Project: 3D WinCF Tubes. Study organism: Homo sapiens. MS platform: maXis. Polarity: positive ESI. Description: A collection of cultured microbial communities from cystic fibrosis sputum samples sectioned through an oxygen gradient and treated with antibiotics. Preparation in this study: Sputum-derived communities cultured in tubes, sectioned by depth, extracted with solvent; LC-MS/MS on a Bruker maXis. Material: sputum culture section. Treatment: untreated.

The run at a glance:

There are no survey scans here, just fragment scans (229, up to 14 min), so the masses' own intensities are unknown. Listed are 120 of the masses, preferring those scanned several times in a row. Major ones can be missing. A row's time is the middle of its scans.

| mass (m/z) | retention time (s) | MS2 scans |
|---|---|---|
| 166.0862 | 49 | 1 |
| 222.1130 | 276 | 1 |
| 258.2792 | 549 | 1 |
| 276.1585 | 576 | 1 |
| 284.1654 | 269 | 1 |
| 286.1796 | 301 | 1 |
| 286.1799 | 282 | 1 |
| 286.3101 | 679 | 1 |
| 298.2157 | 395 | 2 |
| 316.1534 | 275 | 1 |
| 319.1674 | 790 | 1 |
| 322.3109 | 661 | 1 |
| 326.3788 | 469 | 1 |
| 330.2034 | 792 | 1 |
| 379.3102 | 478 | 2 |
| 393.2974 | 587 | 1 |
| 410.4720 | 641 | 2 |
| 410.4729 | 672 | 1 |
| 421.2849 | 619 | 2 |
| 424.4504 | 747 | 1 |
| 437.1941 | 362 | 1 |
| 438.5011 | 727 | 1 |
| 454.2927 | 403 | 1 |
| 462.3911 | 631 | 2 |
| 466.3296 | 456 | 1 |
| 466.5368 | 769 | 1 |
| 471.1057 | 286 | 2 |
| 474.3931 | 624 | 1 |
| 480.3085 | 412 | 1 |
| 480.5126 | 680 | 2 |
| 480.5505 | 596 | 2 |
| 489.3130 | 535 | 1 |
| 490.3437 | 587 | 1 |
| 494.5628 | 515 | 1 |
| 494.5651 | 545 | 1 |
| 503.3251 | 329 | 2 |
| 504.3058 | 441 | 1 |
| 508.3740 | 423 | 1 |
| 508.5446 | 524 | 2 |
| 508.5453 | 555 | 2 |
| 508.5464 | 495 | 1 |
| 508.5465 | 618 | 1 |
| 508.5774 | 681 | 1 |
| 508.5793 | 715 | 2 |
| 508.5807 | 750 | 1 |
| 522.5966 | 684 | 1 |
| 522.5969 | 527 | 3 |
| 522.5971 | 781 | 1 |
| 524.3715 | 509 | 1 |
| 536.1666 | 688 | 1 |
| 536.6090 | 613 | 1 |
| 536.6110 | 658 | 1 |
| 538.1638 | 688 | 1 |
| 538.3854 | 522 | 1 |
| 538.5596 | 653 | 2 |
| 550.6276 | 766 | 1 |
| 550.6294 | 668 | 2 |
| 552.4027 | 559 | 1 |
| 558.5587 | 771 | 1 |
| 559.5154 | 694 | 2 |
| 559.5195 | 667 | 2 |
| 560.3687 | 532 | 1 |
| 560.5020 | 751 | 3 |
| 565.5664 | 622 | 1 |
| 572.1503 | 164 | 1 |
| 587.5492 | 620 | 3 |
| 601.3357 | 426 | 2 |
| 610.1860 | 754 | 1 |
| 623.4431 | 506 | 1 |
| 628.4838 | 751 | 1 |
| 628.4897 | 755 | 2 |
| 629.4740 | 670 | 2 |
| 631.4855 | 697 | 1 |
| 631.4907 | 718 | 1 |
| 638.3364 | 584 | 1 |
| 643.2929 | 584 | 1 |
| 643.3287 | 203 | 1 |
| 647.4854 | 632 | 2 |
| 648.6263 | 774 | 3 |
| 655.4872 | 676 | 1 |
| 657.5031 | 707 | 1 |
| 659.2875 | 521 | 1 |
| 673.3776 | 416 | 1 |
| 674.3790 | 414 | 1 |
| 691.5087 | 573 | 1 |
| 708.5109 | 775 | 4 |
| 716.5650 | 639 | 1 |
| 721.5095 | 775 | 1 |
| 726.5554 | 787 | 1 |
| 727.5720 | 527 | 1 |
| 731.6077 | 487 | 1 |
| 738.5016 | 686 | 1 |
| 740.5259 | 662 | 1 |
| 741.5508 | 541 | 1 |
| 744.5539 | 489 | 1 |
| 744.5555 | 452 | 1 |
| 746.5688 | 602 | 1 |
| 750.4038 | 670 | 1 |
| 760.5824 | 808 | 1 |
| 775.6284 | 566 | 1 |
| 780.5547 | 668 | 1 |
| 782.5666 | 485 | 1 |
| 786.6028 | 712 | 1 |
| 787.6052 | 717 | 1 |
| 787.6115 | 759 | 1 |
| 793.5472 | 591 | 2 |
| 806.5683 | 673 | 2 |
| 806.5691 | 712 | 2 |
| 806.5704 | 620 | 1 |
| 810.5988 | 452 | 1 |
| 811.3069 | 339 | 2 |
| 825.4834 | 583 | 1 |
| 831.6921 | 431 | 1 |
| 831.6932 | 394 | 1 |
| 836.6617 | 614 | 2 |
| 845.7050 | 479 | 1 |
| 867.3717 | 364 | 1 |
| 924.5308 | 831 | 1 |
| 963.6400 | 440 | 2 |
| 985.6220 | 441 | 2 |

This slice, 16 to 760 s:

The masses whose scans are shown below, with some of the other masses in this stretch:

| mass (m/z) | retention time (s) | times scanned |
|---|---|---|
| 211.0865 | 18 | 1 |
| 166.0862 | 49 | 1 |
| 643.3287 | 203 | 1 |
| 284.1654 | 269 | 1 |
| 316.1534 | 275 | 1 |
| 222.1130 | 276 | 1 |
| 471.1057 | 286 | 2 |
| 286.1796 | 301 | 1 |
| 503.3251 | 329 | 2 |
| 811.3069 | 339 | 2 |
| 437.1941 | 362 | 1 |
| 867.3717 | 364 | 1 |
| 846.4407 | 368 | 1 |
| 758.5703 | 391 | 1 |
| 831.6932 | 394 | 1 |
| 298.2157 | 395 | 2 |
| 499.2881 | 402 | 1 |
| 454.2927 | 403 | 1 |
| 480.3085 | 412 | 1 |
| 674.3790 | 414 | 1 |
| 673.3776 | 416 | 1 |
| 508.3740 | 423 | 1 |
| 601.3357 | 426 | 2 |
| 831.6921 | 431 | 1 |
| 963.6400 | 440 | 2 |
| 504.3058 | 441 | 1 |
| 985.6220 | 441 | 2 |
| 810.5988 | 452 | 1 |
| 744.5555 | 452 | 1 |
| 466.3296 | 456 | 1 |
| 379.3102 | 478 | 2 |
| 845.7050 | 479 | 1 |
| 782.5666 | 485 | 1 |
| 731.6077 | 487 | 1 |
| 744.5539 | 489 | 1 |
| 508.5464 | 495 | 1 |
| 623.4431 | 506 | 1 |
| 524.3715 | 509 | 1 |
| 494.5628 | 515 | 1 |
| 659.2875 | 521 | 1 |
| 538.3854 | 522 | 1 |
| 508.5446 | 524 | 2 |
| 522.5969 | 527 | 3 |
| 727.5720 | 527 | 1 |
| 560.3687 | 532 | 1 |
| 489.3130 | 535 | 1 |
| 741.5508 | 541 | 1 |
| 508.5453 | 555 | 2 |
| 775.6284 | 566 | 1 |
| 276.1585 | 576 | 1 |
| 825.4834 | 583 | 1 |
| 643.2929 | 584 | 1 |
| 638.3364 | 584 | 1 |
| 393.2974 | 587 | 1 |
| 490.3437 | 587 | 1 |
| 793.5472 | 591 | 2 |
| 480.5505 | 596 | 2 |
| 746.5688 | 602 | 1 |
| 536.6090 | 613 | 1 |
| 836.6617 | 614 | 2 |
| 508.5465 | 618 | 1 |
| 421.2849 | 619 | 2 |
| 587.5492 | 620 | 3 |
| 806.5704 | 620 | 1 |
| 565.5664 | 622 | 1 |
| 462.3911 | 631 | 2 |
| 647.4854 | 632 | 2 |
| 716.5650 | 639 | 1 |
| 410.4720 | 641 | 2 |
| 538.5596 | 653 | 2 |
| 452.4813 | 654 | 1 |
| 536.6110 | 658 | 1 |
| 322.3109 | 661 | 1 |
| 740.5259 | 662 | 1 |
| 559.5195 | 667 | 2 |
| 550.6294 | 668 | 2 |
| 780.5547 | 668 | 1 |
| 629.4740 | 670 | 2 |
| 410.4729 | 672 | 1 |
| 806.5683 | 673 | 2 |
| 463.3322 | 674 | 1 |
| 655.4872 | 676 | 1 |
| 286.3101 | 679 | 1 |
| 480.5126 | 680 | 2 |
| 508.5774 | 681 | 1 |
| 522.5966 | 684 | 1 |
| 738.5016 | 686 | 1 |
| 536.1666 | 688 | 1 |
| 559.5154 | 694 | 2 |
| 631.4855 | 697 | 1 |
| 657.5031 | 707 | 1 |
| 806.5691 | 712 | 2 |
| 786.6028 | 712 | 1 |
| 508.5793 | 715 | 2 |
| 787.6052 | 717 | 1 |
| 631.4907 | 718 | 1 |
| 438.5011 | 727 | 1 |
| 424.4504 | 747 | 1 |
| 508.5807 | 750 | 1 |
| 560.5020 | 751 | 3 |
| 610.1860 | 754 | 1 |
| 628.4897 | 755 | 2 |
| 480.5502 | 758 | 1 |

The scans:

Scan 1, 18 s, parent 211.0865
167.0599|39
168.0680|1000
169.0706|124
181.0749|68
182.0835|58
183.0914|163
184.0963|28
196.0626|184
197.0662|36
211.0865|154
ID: Pyocyanin, C13H10N2O, [M+H]+, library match (level 2). SMILES Cn1c2cccc(=O)c-2nc2ccccc21 The isomer 2-Methoxyphenazine (COc1ccc2nc3ccccc3nc2c1) fits about as well.
Peak formulas, by exact mass:
167.0599 = C11H7N2+ (loss of C2H4O)
181.0749 = C12H9N2+ (loss of CH2O)
183.0914 = C12H11N2+ (loss of CO)
211.0865 = C13H11N2O+ (precursor)

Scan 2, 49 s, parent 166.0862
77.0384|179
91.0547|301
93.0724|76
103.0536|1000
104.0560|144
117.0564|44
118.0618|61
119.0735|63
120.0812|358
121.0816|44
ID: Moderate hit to Phenylalanine, c1cccc(CC(N)C(=O)O)c1; C9H11NO2 as [M+H]+. The formula is firmer than the structure.
Peak formulas, by exact mass:
77.0384 = C6H5+ (loss of C3H7NO2)
91.0547 = C7H7+ (loss of C2H5NO2)
103.0536 = C8H7+ (loss of CH5NO2)
120.0812 = C8H10N+ (loss of CH2O2)

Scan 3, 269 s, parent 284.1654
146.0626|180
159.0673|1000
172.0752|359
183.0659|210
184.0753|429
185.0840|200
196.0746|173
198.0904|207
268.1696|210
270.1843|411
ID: No annotation.

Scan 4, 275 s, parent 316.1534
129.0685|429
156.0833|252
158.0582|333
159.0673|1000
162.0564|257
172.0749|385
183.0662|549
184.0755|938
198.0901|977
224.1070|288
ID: Formula only (level 4): C18H21NO4, [M+H]+.
Peak formulas, by exact mass:
129.0685 = C10H9+
158.0582 = C10H8NO+
172.0749 = C11H10NO+
198.0901 = C13H12NO+
224.1070 = C15H14NO+ (loss of C3H8O3)

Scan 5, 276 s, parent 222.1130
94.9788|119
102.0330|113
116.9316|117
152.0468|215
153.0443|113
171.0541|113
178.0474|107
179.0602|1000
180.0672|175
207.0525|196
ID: Tentative composition C12H16NO3+. Some main peaks are unassigned, so the spectrum may be mixed.

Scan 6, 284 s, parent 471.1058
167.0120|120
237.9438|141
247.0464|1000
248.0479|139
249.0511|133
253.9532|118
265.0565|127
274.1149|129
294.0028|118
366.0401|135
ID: Tentative composition C26H16N4NaO4+. Another ion of the same compound would help confirm this.

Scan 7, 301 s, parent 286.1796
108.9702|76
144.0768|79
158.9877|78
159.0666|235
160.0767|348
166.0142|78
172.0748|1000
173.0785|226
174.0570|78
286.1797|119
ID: Likely formula C18H23NO2 ([M+H]+, ion C18H24NO2+). Estimated probability 0.84. Class: Quinolines and derivatives.
Structure candidates for C18H23NO2 [M+H]+, most likely first:
CC(=O)CCCCCCCc1cc(=O)c2ccccc2[nH]1: 14%
CCCCCCC(=O)CCc1cc(=O)c2ccccc2[nH]1 (in silico): 3%
other: 83%
Peak formulas, by exact mass:
172.0748 = C11H10NO+
286.1797 = C18H24NO2+ (precursor)

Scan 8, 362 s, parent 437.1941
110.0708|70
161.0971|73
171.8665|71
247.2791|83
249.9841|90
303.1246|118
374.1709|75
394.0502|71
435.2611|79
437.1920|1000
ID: Tentative composition C24H30NaO6+. This scan alone may not settle the call.

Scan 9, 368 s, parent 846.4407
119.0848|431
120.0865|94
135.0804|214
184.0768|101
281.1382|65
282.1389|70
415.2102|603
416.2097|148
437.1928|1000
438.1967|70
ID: Tentative composition C48H64NO12+. Another ion of the same compound would help confirm this. Estimated probability 0.70.
Peak formulas, by exact mass:
119.0848 = C9H11+
135.0804 = C9H11O+
281.1382 = C15H21O5+
415.2102 = C24H31O6+
416.2097 = C16H34NO11+
437.1928 = C26H29O6+

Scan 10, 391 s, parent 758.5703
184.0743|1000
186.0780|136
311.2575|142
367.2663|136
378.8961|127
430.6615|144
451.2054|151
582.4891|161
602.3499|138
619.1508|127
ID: Level 3: PC 34:2 | C42H80NO8P | [M+H]+.
Peak formulas, by exact mass:
311.2575 = C19H35O3+

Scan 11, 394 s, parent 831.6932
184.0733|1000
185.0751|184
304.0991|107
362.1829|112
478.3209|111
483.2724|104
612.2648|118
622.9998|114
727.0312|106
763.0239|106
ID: A weak lead: SM 42:0;O4, C47H97N2O8P, [M+H-H2O]+.

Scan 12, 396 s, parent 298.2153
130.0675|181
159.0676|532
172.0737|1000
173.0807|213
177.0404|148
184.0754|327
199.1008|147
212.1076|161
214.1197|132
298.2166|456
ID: Candidate ion formulas, none certain: C20H28NO+, score 0.52. If right, neutral C20H27NO, [M+H]+. Assuming C20H28NO+: peaks explained: 212.1076 C14H14NO+, 172.0737 C11H10NO+.

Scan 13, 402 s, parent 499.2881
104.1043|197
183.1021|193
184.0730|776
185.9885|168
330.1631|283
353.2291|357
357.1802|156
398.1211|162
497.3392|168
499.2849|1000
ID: Mass differences fit C6H10O4 to 353.2291.

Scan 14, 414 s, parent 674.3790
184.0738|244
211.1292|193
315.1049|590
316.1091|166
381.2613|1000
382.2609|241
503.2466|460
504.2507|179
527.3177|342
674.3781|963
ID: Tentative composition C32H58NaO13+. What was isolated is the M+1 isotope of that ion. Estimated probability 0.75.

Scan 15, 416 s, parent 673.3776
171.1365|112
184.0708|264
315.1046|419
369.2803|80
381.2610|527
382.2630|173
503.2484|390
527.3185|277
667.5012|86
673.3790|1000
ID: Mass differences fit C6H10O4 to 527.3185.

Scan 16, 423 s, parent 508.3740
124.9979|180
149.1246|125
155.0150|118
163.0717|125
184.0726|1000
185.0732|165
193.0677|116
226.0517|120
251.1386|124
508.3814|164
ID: Tentative composition C26H55NO6P+. Estimated probability 0.60.
Peak formulas, by exact mass:
251.1386 = C11H24O4P+

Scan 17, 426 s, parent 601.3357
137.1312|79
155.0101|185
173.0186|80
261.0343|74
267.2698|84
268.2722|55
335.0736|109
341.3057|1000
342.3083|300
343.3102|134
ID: Probably LPI 18:0, C27H53O12P, as [M+H]+. Estimated probability 0.74.
Peak formulas, by exact mass:
137.1312 = C10H17+
155.0101 = C3H8O5P+
335.0736 = C9H20O11P+
341.3057 = C21H41O3+

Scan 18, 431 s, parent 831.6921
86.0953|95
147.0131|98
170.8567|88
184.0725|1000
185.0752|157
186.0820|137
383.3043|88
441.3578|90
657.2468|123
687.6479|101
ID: Likely formula C47H92NO7P ([M+NH4]+, ion C47H96N2O7P+). Estimated probability 0.75.
Peak formulas, by exact mass:
86.0953 = C5H12N+

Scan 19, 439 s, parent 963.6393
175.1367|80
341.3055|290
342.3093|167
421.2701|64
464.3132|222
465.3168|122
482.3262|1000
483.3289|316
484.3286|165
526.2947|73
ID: Tentative composition C46H97N2O14P2+. This scan alone may not settle the call. Estimated probability 0.70.

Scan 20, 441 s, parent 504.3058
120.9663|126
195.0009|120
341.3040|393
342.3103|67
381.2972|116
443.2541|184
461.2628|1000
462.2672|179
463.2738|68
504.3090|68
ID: Level 3: C23H48NO7P | [M+Na]+ | LPE 18:0 or isomer. Compound class: lysophosphatidylethanolamine.
Peak formulas, by exact mass:
195.0009 = C3H9NaO6P+
341.3040 = C21H41O3+
381.2972 = C21H42NaO4+
443.2541 = C21H41NaO6P+ (loss of C2H7NO)
461.2628 = C21H43NaO7P+ (loss of C2H5N)
504.3090 = C23H48NNaO7P+ (precursor)

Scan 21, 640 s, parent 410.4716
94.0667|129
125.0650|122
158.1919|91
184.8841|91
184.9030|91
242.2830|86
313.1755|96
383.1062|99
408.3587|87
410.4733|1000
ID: Tentative composition C28H60N+.

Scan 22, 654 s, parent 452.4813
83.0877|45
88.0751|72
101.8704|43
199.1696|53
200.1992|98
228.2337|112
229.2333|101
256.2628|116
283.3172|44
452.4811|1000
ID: Tentative composition C30H62NO+.

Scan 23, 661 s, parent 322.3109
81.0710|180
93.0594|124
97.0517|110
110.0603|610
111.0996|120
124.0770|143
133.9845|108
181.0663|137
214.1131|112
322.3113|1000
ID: By mass alone: 81.0710 C6H9+. Candidate ion formulas, none certain: C21H40NO+, score 0.15.

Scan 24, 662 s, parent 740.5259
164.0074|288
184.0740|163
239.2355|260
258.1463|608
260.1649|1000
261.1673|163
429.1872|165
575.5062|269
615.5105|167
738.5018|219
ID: Tentative composition C39H76NNaO8P+. This scan alone may not settle the call. Estimated probability 0.70.
Peak formulas, by exact mass:
164.0074 = C2H8NNaO4P+
239.2355 = C16H31O+
260.1649 = C16H22NO2+
575.5062 = C37H67O4+

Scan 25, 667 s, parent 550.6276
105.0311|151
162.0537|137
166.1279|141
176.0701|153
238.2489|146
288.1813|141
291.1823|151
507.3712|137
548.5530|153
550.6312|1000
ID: Tentative composition C38H80N+. Some main peaks are unassigned, so the spectrum may be mixed.

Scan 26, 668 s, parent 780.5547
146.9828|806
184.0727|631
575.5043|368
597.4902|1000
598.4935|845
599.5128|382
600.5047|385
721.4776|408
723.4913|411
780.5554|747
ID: Probably PC 36:5, C44H78NO8P, as [M+H]+. Estimated probability 0.75.
Peak formulas, by exact mass:
146.9828 = C4H4O4P+
600.5047 = C35H71NO4P+
721.4776 = C41H70O8P+ (loss of C3H9N)
723.4913 = C41H72O8P+ (loss of C3H7N)
780.5554 = C44H79NO8P+ (precursor)

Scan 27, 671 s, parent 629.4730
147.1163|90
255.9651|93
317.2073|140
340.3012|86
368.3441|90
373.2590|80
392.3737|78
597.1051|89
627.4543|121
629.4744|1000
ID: Tentative composition C37H66NaO6+. Another ion of the same compound would help confirm this.

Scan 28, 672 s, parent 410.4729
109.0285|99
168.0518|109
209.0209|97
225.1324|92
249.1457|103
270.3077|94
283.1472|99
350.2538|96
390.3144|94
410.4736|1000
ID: Tentative composition C28H60N+. This scan alone may not settle the call.

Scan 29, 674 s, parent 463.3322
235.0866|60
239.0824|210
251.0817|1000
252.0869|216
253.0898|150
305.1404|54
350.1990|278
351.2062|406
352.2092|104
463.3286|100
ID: Tentatively 1,4-bis(octylamino)anthracene-9,10-dione, CCCCCCCCNc1ccc(NCCCCCCCC)c2c1C(=O)c1ccccc1C2=O or a related isomer (C30H42N2O2, [M+H]+). Estimated probability 0.52. Class: Anthracenes.
Peak formulas, by exact mass:
235.0866 = C15H11N2O+
239.0824 = C14H11N2O2+
251.0817 = C15H11N2O2+
351.2062 = C22H27N2O2+
463.3286 = C30H43N2O2+ (precursor)

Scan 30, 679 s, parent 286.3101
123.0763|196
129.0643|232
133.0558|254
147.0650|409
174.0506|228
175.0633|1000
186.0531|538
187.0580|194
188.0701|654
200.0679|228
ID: Tentative composition C18H40NO+. Some main peaks are unassigned, so the spectrum may be mixed.

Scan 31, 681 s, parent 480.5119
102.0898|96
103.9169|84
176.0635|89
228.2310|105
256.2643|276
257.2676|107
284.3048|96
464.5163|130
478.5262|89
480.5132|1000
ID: Tentative composition C32H66NO+. This scan alone may not settle the call.

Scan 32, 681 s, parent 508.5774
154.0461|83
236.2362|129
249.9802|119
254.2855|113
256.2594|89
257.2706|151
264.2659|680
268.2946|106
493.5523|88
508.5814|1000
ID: Tentative composition C35H74N+. This scan alone may not settle the call.

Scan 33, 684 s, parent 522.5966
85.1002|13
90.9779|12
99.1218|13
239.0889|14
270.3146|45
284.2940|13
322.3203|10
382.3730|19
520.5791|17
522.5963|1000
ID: Tentative composition C36H76N+.

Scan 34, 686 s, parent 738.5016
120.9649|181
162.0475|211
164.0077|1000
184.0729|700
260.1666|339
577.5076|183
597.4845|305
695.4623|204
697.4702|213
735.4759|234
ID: Tentative composition C39H74NNaO8P+. Estimated probability 0.58.
Peak formulas, by exact mass:
164.0077 = C2H8NNaO4P+
695.4623 = C37H69NaO8P+ (loss of C2H5N)
697.4702 = C37H71NaO8P+ (loss of C2H3N)

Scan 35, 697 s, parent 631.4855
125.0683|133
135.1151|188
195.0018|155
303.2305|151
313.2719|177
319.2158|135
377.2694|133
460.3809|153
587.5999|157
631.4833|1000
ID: Tentative composition C37H68NaO6+. Another ion of the same compound would help confirm this.

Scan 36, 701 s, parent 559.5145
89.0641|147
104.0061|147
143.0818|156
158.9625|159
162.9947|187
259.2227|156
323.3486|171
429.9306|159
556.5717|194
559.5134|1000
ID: Tentative composition C34H68N2NaO2+. Another ion of the same compound would help confirm this. Some main peaks are unassigned, so the spectrum may be mixed.

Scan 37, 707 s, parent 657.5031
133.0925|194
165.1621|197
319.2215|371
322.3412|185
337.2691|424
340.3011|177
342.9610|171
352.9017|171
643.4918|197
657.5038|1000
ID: Tentative composition C39H70NaO6+. Another ion of the same compound would help confirm this. Some main peaks are unassigned, so the spectrum may be mixed.

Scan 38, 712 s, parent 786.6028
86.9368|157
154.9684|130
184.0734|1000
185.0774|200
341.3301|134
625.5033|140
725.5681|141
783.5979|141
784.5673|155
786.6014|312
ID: Tentative composition C44H85NO8P+.

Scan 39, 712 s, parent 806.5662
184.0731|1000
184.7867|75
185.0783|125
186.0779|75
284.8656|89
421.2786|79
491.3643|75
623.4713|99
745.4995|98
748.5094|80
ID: Probably PC 38:6, C46H80NO8P, as [M+H]+. Estimated probability 0.75.
Peak formulas, by exact mass:
491.3643 = C30H52O3P+

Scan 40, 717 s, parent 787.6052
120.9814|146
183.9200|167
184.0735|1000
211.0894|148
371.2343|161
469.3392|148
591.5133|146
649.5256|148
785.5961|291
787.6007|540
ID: Tentative composition C44H85NO8P+. What was isolated is the M+1 isotope of that ion. Estimated probability 0.51.

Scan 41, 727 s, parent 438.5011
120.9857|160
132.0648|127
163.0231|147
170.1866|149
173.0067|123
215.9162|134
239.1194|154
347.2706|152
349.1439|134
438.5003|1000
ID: Tentative composition C30H64N+. This scan alone may not settle the call. Some main peaks are unassigned, so the spectrum may be mixed.

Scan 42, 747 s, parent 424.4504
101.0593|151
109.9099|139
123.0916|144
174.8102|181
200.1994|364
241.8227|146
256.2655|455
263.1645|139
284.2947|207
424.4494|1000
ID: Tentative composition C28H58NO+. This scan alone may not settle the call.

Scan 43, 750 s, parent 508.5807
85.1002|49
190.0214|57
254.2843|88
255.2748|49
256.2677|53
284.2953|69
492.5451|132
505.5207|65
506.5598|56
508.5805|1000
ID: Tentative composition C35H74N+.

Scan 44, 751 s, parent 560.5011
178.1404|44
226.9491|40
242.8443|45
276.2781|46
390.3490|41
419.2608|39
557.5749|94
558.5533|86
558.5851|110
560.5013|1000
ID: Composition C34H67NNaO3+; not identified further. Another ion of the same compound would help confirm this.

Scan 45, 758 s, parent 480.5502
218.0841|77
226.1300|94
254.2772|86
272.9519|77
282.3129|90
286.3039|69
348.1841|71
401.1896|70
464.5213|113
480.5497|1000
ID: Tentative composition C33H70N+.

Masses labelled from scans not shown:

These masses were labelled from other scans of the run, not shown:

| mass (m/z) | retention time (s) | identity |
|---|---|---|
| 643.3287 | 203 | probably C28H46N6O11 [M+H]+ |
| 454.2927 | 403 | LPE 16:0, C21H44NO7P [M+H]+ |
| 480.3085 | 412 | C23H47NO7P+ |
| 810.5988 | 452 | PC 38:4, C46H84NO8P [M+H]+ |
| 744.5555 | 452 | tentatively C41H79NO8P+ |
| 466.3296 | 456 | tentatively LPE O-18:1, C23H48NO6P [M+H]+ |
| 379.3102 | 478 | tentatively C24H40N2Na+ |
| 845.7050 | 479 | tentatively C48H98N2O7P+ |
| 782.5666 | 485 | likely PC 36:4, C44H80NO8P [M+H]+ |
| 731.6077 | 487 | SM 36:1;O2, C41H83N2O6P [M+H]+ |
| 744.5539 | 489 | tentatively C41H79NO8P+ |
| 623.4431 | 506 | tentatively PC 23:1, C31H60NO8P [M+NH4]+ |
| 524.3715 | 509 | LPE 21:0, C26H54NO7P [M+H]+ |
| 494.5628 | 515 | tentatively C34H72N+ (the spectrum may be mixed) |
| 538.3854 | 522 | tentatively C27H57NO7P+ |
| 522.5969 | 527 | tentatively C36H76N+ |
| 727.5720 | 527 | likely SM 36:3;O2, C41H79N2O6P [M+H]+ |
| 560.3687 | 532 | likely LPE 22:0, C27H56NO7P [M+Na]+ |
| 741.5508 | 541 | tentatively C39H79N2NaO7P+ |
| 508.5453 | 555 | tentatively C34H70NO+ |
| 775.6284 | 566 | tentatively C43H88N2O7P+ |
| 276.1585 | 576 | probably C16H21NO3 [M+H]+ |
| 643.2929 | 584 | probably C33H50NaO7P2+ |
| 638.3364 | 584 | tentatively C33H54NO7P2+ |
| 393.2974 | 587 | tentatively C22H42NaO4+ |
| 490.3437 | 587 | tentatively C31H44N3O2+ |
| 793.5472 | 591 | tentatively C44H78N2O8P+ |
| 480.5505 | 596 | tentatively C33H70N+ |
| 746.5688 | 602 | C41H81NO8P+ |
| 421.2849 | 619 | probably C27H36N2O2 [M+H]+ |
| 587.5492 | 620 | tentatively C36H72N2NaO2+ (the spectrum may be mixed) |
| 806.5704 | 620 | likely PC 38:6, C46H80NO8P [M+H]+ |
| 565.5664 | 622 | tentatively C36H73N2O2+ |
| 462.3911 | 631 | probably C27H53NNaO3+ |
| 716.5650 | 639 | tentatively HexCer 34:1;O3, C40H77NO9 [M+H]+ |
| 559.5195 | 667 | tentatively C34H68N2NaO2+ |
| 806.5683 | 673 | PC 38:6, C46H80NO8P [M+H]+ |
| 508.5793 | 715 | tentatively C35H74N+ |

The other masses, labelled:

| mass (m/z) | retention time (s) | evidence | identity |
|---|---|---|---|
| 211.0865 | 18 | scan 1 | putatively Pyocyanin or an isomer, C13H10N2O [M+H]+ |
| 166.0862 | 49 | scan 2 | tentatively Phenylalanine or an isomer, C9H11NO2 [M+H]+ |
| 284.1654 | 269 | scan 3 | unknown |
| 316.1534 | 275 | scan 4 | probably C18H21NO4 [M+H]+ |
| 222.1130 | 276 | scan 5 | tentatively C12H16NO3+ (the spectrum may be mixed) |
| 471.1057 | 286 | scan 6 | tentatively C26H16N4NaO4+ |
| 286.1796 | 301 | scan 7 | probably C18H23NO2 [M+H]+ |
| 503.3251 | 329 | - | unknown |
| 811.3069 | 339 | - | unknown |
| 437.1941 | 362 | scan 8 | tentatively C24H30NaO6+ |
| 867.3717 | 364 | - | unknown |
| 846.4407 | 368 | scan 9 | tentatively C48H64NO12+ |
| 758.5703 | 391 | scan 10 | PC 34:2, C42H80NO8P [M+H]+ |
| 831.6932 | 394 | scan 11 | tentatively SM 42:0;O4, C47H97N2O8P [M+H-H2O]+ |
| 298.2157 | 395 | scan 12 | unknown |
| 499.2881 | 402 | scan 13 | unknown |
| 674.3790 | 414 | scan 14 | perhaps an isotope peak of C32H58NaO13+ |
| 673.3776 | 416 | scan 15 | unknown |
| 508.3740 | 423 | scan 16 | tentatively C26H55NO6P+ |
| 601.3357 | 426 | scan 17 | likely LPI 18:0, C27H53O12P [M+H]+ |
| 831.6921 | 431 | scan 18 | probably C47H92NO7P [M+NH4]+ |
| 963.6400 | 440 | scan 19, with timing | probably [2M+H]+ of the molecule that gives 504.3058 (tentatively LPE 18:0 or an isomer) |
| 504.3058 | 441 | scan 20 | tentatively LPE 18:0 or an isomer, C23H48NO7P [M+Na]+ |
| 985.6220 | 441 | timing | probably [2M+Na]+ of the molecule that gives 504.3058 (tentatively LPE 18:0 or an isomer) |
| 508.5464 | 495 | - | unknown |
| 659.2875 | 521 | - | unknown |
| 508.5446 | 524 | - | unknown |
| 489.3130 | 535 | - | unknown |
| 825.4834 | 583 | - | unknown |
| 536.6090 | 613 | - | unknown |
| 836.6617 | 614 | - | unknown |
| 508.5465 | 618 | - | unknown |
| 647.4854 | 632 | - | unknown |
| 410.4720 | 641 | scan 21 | tentatively C28H60N+ |
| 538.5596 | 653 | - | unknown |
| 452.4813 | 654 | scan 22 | tentatively C30H62NO+ |
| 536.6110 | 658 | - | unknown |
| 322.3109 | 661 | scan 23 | unknown |
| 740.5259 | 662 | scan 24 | tentatively C39H76NNaO8P+ |
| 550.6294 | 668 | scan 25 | tentatively C38H80N+ (the spectrum may be mixed) |
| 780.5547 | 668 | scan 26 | likely PC 36:5, C44H78NO8P [M+H]+ |
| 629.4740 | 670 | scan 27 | tentatively C37H66NaO6+ |
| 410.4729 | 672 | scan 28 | tentatively C28H60N+ |
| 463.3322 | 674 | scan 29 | tentatively 1,4-bis(octylamino)anthracene-9,10-dione or an isomer, C30H42N2O2 [M+H]+, usually a lab contaminant |
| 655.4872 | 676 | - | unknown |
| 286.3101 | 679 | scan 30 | tentatively C18H40NO+ (the spectrum may be mixed) |
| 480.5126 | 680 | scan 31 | tentatively C32H66NO+ |
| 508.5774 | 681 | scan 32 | tentatively C35H74N+ |
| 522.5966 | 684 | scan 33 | tentatively C36H76N+ |
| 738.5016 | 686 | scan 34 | tentatively C39H74NNaO8P+ |
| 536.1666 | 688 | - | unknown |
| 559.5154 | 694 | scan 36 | tentatively C34H68N2NaO2+ (the spectrum may be mixed) |
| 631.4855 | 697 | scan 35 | tentatively C37H68NaO6+ |
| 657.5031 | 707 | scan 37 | tentatively C39H70NaO6+ (the spectrum may be mixed) |
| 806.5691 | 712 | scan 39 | likely PC 38:6, C46H80NO8P [M+H]+ |
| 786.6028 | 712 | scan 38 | tentatively C44H85NO8P+ |
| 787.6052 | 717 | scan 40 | perhaps an isotope peak of C44H85NO8P+ |
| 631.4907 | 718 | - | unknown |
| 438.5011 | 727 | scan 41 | tentatively C30H64N+ (the spectrum may be mixed) |
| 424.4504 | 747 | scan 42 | tentatively C28H58NO+ |
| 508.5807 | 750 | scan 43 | tentatively C35H74N+ |
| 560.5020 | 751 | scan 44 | probably C34H67NNaO3+ |
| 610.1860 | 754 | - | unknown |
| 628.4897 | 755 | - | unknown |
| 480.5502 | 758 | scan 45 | tentatively C33H70N+ |

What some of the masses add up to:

- At 441 s, 3 masses probably come from one molecule, tentatively LPE 18:0 or an isomer (C23H48NO7P): 504.3058 [M+Na]+, 963.6400 [2M+H]+ and 985.6220 [2M+Na]+.